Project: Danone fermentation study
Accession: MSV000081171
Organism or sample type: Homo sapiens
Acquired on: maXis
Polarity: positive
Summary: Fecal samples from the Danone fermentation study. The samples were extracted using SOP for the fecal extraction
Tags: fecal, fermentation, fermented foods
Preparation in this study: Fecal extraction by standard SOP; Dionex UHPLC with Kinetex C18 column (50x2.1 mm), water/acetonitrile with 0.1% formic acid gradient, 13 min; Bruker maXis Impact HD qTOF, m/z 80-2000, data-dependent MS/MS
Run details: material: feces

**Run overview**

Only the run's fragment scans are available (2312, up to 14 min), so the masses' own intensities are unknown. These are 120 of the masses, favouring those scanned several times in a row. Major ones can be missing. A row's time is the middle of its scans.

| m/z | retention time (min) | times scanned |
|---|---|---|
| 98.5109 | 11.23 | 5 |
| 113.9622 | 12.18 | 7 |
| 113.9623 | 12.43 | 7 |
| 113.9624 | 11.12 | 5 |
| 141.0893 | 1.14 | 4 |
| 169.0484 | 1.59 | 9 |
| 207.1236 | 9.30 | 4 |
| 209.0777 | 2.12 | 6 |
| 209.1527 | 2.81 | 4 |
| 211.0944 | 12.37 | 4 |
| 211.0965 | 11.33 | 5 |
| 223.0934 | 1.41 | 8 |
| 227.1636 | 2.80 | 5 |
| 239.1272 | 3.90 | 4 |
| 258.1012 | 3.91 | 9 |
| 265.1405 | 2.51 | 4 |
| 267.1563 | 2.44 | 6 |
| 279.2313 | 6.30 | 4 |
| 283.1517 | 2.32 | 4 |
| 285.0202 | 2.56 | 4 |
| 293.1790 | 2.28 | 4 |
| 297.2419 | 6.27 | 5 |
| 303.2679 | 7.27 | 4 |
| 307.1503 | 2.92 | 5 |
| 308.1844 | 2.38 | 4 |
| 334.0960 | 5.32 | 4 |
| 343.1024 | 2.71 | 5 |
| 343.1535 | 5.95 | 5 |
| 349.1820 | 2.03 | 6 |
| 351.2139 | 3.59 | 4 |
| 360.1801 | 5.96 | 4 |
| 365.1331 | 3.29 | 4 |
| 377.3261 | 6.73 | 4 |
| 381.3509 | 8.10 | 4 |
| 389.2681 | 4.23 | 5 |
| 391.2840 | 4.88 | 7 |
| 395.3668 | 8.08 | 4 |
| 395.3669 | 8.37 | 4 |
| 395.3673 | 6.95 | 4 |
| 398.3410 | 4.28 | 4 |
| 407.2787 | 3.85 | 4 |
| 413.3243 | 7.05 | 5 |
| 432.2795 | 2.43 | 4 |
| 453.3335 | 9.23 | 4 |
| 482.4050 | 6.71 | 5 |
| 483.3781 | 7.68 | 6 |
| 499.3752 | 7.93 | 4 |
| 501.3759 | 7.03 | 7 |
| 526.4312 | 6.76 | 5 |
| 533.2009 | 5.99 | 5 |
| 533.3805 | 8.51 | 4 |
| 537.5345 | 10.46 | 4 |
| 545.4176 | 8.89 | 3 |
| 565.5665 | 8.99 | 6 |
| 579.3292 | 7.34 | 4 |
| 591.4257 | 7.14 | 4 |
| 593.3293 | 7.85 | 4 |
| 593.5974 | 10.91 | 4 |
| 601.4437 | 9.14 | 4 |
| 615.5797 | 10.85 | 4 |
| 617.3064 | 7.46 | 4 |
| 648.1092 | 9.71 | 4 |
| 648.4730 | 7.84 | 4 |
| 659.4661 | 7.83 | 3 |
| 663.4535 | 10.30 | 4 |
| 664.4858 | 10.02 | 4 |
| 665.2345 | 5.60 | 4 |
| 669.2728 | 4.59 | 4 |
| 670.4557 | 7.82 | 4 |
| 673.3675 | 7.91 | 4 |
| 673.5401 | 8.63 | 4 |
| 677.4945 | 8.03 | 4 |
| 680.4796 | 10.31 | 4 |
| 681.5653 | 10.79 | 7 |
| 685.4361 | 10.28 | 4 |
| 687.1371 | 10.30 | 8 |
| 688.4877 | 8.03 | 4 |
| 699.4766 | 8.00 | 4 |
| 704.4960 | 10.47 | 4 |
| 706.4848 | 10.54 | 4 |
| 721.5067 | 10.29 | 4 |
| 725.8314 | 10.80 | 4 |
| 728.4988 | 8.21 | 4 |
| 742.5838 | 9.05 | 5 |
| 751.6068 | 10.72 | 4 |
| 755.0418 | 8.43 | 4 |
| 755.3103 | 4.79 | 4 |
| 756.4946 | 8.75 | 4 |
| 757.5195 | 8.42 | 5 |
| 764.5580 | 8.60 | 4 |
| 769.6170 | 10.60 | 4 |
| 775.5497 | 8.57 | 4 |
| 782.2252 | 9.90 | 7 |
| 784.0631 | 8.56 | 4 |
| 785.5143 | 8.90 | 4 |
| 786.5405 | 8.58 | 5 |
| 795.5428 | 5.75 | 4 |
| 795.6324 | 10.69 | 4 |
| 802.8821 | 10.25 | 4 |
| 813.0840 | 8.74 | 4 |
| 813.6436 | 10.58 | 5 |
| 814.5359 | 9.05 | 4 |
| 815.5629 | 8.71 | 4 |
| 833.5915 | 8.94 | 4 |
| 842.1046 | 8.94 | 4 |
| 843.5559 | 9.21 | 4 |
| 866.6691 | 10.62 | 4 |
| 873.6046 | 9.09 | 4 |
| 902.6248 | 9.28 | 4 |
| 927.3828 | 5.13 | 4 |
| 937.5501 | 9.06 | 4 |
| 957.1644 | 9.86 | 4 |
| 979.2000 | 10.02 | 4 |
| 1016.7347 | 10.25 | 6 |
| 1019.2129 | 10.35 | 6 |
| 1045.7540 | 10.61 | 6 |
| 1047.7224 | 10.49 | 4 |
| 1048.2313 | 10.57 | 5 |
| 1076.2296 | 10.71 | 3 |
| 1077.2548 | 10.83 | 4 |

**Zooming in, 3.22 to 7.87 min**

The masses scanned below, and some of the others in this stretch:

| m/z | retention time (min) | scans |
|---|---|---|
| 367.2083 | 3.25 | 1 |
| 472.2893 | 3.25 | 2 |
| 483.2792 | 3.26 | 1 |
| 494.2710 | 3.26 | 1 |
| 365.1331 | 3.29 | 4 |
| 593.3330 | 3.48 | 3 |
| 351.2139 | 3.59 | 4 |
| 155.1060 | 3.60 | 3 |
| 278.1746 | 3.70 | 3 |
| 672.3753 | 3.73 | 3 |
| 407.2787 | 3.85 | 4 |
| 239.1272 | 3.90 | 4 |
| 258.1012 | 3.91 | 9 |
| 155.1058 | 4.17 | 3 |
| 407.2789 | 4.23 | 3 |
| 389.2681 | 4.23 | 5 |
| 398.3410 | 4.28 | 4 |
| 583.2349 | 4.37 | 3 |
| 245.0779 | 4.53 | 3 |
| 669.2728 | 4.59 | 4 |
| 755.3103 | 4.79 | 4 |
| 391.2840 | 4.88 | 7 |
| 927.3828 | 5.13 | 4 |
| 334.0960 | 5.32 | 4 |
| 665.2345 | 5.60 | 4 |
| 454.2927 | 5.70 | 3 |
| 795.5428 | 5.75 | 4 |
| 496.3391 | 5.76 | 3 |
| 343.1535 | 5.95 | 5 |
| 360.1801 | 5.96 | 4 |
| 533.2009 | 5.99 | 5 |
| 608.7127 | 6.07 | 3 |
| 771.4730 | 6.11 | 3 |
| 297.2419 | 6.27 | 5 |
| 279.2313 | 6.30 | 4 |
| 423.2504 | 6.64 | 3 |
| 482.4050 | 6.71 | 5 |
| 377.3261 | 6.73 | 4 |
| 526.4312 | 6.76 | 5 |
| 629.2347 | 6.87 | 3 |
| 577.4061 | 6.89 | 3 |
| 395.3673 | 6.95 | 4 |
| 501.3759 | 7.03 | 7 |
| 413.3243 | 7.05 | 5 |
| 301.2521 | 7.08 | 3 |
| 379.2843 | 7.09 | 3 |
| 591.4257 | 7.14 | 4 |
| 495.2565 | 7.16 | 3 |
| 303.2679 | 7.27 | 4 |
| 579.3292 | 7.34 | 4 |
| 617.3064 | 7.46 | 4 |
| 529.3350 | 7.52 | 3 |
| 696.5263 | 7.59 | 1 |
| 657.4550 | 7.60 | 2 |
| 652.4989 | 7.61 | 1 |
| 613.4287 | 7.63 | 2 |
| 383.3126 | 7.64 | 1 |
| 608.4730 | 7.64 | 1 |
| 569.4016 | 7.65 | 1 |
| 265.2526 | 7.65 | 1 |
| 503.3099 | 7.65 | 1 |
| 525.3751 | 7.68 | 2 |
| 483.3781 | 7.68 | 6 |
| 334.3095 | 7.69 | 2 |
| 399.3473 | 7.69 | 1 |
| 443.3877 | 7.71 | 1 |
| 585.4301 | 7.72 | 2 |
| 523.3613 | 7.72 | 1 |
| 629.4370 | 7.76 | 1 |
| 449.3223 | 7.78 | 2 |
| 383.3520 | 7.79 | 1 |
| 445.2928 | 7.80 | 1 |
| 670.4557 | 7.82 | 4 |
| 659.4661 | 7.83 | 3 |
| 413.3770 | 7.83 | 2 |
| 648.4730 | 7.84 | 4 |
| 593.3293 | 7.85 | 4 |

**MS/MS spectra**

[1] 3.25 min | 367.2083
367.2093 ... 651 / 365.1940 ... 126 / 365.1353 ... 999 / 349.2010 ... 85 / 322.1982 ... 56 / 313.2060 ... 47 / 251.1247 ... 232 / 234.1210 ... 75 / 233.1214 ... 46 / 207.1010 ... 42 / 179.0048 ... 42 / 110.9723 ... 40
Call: Tentative composition C18H32NaO6+. A better scan would help confirm this.

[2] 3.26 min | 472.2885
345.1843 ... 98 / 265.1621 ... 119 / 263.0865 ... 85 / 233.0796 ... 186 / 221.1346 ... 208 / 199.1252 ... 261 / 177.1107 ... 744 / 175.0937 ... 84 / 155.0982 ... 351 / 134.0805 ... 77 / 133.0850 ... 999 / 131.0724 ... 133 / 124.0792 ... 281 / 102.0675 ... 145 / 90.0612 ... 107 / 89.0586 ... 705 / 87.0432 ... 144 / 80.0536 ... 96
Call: The ion is C24H42NO8+. A better scan would help confirm this. Confidence 0.91.
Fragment ions: m/z 87.0432 C4H7O2+; m/z 89.0586 C4H9O2+; m/z 131.0724 C9H9N+•; m/z 133.0850 C6H13O3+; m/z 134.0805 C5H12NO3+; m/z 177.1107 C8H17O4+; m/z 233.0796 C13H13O4+; m/z 265.1621 C12H25O6+

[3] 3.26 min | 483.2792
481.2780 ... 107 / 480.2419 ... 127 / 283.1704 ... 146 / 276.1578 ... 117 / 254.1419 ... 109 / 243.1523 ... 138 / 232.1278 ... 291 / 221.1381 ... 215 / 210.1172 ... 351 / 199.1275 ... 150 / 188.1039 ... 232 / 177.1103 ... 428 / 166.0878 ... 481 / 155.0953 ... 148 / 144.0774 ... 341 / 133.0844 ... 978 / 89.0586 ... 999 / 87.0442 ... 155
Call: Small ions: 89.0586 C4H9O2+, 87.0442 C4H7O2+. Formula: undetermined. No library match.

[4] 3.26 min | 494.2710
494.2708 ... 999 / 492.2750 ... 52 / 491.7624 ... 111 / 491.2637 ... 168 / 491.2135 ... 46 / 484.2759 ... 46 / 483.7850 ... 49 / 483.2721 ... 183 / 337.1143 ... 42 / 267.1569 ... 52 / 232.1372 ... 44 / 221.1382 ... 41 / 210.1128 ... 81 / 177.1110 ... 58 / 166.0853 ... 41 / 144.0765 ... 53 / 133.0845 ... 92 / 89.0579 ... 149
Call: The ion is C24H41NNaO8+. This ion alone may not settle the call.

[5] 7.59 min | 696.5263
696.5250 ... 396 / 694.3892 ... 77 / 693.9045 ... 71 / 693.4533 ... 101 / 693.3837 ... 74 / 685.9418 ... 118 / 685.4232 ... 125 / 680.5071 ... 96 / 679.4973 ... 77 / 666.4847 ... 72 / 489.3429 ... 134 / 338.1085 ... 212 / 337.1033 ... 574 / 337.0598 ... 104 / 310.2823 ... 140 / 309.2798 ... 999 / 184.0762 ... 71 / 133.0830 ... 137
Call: Tentative composition C36H74NO11+. A better scan would help confirm this.

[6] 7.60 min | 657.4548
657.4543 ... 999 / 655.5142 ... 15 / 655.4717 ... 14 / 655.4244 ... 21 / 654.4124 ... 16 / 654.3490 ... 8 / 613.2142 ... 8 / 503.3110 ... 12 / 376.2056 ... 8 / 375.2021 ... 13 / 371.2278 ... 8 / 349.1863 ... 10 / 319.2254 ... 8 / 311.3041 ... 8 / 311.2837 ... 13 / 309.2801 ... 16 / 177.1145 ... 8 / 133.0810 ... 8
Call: The ion is C34H66NaO10+. This ion alone may not settle the call.

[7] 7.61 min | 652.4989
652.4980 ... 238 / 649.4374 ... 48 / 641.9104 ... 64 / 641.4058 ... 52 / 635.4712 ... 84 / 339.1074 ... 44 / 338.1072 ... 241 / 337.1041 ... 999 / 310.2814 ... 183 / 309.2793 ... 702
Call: The ion is C34H70NO10+.

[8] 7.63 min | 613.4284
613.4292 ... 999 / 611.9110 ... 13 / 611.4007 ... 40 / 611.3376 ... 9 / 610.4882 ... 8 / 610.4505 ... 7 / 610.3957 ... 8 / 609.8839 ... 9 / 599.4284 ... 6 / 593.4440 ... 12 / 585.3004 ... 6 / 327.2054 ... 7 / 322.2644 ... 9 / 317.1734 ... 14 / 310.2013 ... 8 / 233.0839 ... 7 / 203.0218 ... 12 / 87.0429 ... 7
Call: The ion is C32H62NaO9+. This ion alone may not settle the call.

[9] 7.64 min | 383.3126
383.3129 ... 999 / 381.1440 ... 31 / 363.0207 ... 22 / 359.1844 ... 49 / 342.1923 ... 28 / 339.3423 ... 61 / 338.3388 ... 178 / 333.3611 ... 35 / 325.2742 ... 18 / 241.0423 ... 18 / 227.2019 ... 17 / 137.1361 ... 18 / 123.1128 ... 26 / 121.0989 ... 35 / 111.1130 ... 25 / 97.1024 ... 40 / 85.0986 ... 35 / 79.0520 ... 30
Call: Formula: undetermined. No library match.

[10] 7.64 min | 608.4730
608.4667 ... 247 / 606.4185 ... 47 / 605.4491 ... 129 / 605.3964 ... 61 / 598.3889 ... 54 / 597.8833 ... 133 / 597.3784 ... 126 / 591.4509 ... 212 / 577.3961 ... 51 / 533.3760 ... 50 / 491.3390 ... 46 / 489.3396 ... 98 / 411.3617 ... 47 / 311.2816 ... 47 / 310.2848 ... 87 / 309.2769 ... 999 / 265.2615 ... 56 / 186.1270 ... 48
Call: Ion C32H66NO9+, likely [M+NH4]+ of C32H62O9; structure open. A better scan would help confirm this. Confidence 0.93.
Structure candidates for C32H62O9 [M+NH4]+, most likely first: 0.15 CCCCCCCCC=CCCCCCCCC(=O)OCCOCCOCCOCCOCCOCCOCCO (in silico); 0.85 something else
Fragment ions: m/z 186.1270 C13H16N+; m/z 309.2769 C20H37O2+; m/z 608.4667 C32H66NO9+ (precursor)

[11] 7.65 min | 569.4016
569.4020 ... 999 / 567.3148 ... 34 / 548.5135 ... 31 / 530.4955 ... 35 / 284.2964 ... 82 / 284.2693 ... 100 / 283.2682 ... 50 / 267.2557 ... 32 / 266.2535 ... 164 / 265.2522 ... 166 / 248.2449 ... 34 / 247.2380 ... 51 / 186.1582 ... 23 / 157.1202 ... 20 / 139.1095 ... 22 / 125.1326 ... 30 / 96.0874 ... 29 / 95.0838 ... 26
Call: The ion is C30H58NaO8+. This ion alone may not settle the call.

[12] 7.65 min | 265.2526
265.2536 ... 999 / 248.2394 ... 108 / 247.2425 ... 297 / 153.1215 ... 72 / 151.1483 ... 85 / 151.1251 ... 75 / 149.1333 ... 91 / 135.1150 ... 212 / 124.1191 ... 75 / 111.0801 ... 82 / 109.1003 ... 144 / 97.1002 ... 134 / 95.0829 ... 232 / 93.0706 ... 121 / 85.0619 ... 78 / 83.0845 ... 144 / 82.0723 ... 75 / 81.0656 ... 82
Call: Small ions: 111.0801 C7H11O+, 109.1003 C8H13+, 97.1002 C7H13+, 83.0845 C6H11+. Formula: undetermined. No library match.

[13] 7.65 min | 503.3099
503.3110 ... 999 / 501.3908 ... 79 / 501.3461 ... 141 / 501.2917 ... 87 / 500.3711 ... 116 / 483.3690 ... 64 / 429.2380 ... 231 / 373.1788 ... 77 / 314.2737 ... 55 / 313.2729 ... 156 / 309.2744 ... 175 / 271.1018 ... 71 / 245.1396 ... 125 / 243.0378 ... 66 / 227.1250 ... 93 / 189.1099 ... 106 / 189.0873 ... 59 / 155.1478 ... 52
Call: Formula: undetermined. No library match.

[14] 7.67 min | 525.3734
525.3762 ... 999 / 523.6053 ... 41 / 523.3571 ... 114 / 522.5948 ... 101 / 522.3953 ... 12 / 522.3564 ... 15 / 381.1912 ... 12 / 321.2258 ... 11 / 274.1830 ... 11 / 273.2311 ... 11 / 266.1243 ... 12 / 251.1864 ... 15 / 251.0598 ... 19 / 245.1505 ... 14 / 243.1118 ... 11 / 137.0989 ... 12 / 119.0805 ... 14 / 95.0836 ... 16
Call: Tentative composition C28H54NaO7+. A better scan would help confirm this.

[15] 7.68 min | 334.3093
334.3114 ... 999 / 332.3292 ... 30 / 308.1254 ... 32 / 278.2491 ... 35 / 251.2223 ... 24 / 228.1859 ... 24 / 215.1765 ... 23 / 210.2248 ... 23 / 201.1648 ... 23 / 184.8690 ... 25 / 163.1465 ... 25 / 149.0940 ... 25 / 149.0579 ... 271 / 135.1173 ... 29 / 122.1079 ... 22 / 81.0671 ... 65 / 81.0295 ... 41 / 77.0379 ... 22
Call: Small ions: 163.1465 C12H19+, 77.0379 C6H5+. Formula: undetermined. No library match.

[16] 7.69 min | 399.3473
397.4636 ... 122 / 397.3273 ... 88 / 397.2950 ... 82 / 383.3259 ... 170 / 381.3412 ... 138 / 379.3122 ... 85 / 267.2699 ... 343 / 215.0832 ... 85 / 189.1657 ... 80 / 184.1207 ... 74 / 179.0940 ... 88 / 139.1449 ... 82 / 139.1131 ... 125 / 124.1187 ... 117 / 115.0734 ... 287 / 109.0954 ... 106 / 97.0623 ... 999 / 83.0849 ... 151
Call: Tentative composition C24H47O4+. Some main peaks are unassigned, so the spectrum may be mixed.

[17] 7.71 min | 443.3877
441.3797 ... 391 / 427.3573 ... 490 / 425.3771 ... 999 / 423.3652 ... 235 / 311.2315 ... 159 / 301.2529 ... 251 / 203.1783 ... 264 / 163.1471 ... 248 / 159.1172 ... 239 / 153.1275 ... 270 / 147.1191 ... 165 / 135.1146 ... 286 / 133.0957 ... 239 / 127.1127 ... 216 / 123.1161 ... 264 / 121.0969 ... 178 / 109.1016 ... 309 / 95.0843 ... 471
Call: The ion is C30H51O2+.

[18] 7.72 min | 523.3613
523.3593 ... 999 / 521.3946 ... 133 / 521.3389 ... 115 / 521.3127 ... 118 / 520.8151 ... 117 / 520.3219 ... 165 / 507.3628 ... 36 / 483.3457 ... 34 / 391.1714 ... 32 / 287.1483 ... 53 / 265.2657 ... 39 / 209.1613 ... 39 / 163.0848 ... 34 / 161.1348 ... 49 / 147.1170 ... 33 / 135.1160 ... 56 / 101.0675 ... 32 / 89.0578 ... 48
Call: Tentative composition C30H51O7+.

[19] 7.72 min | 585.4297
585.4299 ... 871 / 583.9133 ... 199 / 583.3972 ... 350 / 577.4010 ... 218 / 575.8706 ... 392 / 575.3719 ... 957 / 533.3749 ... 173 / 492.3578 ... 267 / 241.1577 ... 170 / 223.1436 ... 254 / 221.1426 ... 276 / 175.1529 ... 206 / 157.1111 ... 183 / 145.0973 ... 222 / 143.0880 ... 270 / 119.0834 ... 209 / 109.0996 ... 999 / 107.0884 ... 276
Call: The ion is C40H57O3+. A better scan would help confirm this. Some main peaks are unassigned, so the spectrum may be mixed.

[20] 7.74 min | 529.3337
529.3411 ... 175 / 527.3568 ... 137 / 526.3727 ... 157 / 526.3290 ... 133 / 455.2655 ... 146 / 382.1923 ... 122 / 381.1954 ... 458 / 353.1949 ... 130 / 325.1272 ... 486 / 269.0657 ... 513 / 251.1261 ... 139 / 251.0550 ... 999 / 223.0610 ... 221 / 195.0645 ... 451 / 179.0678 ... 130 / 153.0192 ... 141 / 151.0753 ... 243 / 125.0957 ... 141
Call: Small ions: 151.0753 C9H11O2+, 125.0957 C8H13O+. Formula: undetermined. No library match.

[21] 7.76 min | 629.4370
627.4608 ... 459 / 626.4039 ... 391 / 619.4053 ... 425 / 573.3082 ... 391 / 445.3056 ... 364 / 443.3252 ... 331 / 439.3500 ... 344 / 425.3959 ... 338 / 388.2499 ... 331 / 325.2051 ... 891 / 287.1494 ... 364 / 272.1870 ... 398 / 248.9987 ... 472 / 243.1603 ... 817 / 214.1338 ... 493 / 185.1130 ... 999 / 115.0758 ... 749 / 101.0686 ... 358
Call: Formula: undetermined. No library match.

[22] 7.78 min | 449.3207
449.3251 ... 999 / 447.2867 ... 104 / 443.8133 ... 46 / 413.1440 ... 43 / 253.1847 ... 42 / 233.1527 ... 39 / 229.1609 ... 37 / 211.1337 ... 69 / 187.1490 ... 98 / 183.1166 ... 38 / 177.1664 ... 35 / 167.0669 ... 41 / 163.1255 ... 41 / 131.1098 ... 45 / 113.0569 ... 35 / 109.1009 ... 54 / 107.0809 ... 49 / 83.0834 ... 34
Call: Small ions: 109.1009 C8H13+, 107.0809 C3H11N2O2+. Formula: undetermined. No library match.

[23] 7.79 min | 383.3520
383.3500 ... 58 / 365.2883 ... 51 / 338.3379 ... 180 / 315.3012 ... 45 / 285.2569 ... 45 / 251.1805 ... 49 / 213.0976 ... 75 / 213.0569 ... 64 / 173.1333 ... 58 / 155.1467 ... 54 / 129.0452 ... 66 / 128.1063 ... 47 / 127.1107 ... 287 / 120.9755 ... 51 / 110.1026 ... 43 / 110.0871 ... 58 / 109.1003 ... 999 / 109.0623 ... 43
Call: The ion is C24H47O3+. A better scan would help confirm this. Confidence 0.96.
Fragment ions: m/z 109.1003 C8H13+; m/z 127.1107 C8H15O+; m/z 285.2569 C21H33+; m/z 383.3500 C24H47O3+ (precursor)

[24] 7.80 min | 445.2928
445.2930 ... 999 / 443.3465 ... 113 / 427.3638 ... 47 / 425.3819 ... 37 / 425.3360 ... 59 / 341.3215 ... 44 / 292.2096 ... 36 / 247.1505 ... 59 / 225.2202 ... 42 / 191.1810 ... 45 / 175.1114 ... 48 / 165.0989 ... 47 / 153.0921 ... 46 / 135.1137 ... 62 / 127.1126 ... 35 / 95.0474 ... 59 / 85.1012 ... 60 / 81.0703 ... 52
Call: Tentative composition C25H42NaO5+. This ion alone may not settle the call.

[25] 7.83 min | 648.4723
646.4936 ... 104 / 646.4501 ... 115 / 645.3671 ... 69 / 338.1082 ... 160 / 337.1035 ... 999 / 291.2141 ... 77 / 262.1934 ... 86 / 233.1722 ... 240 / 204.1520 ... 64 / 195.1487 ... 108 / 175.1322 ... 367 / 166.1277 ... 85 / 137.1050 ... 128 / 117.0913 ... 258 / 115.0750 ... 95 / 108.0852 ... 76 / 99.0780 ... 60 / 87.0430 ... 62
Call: Small ions: 117.0913 C6H13O2+, 115.0750 C6H11O2+, 87.0430 C4H7O2+. Formula: undetermined. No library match.

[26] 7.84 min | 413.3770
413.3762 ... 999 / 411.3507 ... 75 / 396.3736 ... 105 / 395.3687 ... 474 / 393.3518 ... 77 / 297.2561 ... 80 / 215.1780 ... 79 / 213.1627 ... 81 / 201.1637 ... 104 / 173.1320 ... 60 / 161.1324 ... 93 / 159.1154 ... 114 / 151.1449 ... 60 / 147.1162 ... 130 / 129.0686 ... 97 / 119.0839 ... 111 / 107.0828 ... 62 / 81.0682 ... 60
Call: The ion is C29H49O+.

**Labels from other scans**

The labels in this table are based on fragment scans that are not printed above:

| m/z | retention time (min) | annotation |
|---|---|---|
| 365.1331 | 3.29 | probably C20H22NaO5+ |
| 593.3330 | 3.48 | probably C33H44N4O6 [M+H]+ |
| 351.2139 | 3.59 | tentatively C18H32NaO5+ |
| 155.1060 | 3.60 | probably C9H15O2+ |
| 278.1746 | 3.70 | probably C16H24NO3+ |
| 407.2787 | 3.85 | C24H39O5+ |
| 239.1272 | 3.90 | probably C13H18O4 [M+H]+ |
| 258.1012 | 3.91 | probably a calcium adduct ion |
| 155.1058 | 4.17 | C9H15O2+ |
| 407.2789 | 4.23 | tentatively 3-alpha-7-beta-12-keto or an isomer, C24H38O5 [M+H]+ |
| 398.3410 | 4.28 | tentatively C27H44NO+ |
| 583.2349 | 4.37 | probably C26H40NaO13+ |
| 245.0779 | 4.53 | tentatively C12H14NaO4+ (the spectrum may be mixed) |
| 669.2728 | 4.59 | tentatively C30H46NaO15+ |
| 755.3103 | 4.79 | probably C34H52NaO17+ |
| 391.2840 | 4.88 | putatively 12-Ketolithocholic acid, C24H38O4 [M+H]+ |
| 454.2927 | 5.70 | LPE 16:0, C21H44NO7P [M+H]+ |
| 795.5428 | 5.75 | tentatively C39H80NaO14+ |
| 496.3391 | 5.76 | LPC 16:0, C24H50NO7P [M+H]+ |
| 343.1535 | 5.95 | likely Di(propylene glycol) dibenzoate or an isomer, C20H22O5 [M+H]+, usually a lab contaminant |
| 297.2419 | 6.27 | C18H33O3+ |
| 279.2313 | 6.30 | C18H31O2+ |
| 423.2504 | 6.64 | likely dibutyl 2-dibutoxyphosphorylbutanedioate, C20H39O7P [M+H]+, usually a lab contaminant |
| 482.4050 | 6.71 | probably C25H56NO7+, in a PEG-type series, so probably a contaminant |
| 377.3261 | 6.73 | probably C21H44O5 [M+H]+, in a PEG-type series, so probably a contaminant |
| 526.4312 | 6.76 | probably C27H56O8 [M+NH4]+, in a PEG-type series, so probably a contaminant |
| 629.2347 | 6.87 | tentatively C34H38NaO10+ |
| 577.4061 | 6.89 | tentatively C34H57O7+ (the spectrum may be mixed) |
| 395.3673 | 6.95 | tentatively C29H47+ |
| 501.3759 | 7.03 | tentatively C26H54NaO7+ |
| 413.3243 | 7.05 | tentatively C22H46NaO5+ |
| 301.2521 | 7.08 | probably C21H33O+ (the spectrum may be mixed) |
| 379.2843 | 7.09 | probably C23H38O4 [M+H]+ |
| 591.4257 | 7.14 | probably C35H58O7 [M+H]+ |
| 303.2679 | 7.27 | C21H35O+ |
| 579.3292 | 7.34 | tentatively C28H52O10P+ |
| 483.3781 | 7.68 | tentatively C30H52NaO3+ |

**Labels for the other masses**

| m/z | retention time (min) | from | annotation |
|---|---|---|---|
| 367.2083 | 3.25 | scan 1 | tentatively C18H32NaO6+ |
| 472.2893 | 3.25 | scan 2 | probably C24H42NO8+, in a PEG-type series, so probably a contaminant |
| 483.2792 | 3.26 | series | likely a PEG-type polymer or detergent, one of a series with steps of C2H4O |
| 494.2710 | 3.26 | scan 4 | probably C24H41NNaO8+ |
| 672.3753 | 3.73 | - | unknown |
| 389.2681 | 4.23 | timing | probably [M+H-H2O]+ of the molecule that gives 407.2789 (tentatively 3-alpha-7-beta-12-keto or an isomer) |
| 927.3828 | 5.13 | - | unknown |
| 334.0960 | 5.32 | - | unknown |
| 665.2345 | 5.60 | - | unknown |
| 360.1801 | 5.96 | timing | probably [M+NH4]+ of the molecule that gives 343.1535 (likely Di(propylene glycol) dibenzoate or an isomer), usually a lab contaminant |
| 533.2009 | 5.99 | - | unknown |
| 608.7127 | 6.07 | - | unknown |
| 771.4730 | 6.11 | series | likely a PEG-type polymer or detergent, one of a series with steps of C2H4O |
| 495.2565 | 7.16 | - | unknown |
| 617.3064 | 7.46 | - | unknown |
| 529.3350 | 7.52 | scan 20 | unknown |
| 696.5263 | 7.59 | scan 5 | tentatively C36H74NO11+ |
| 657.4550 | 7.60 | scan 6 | probably C34H66NaO10+, in a PEG-type series, so probably a contaminant |
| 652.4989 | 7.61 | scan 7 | probably C34H70NO10+ |
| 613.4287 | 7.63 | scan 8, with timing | probably [M+Na]+ of the molecule that gives 608.4730 (C32H62O9) |
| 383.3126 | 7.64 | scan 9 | unknown |
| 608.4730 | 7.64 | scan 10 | probably C32H62O9 [M+NH4]+ |
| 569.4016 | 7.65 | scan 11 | probably C30H58NaO8+, in a PEG-type series, so probably a contaminant |
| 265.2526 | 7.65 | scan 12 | unknown |
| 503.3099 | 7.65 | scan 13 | unknown |
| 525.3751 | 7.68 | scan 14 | tentatively C28H54NaO7+, in a PEG-type series, so probably a contaminant |
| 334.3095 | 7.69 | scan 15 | unknown |
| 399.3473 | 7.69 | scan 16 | tentatively C24H47O4+ (the spectrum may be mixed) |
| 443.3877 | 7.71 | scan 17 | probably C30H51O2+ |
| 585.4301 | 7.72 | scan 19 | probably C40H57O3+ (the spectrum may be mixed) |
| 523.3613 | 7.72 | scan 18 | tentatively C30H51O7+ |
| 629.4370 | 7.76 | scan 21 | unknown |
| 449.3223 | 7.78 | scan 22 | unknown |
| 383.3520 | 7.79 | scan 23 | probably C24H47O3+ |
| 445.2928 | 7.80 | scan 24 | tentatively C25H42NaO5+ |
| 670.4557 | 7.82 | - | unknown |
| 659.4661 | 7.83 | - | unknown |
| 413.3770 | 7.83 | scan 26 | probably C29H49O+ |
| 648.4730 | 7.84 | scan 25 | unknown |
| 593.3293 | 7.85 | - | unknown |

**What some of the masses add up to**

- At 4.23 min, 2 masses probably come from one molecule, tentatively 3-alpha-7-beta-12-keto or an isomer (C24H38O5): 407.2789 [M+H]+ and 389.2681 [M+H-H2O]+.
- At 5.95 min, 2 masses probably come from one molecule, likely Di(propylene glycol) dibenzoate or an isomer (C20H22O5), usually a lab contaminant: 343.1535 [M+H]+ and 360.1801 [M+NH4]+.
- At 7.64 min, 2 masses probably come from one molecule, C32H62O9: 608.4730 [M+NH4]+ and 613.4287 [M+Na]+.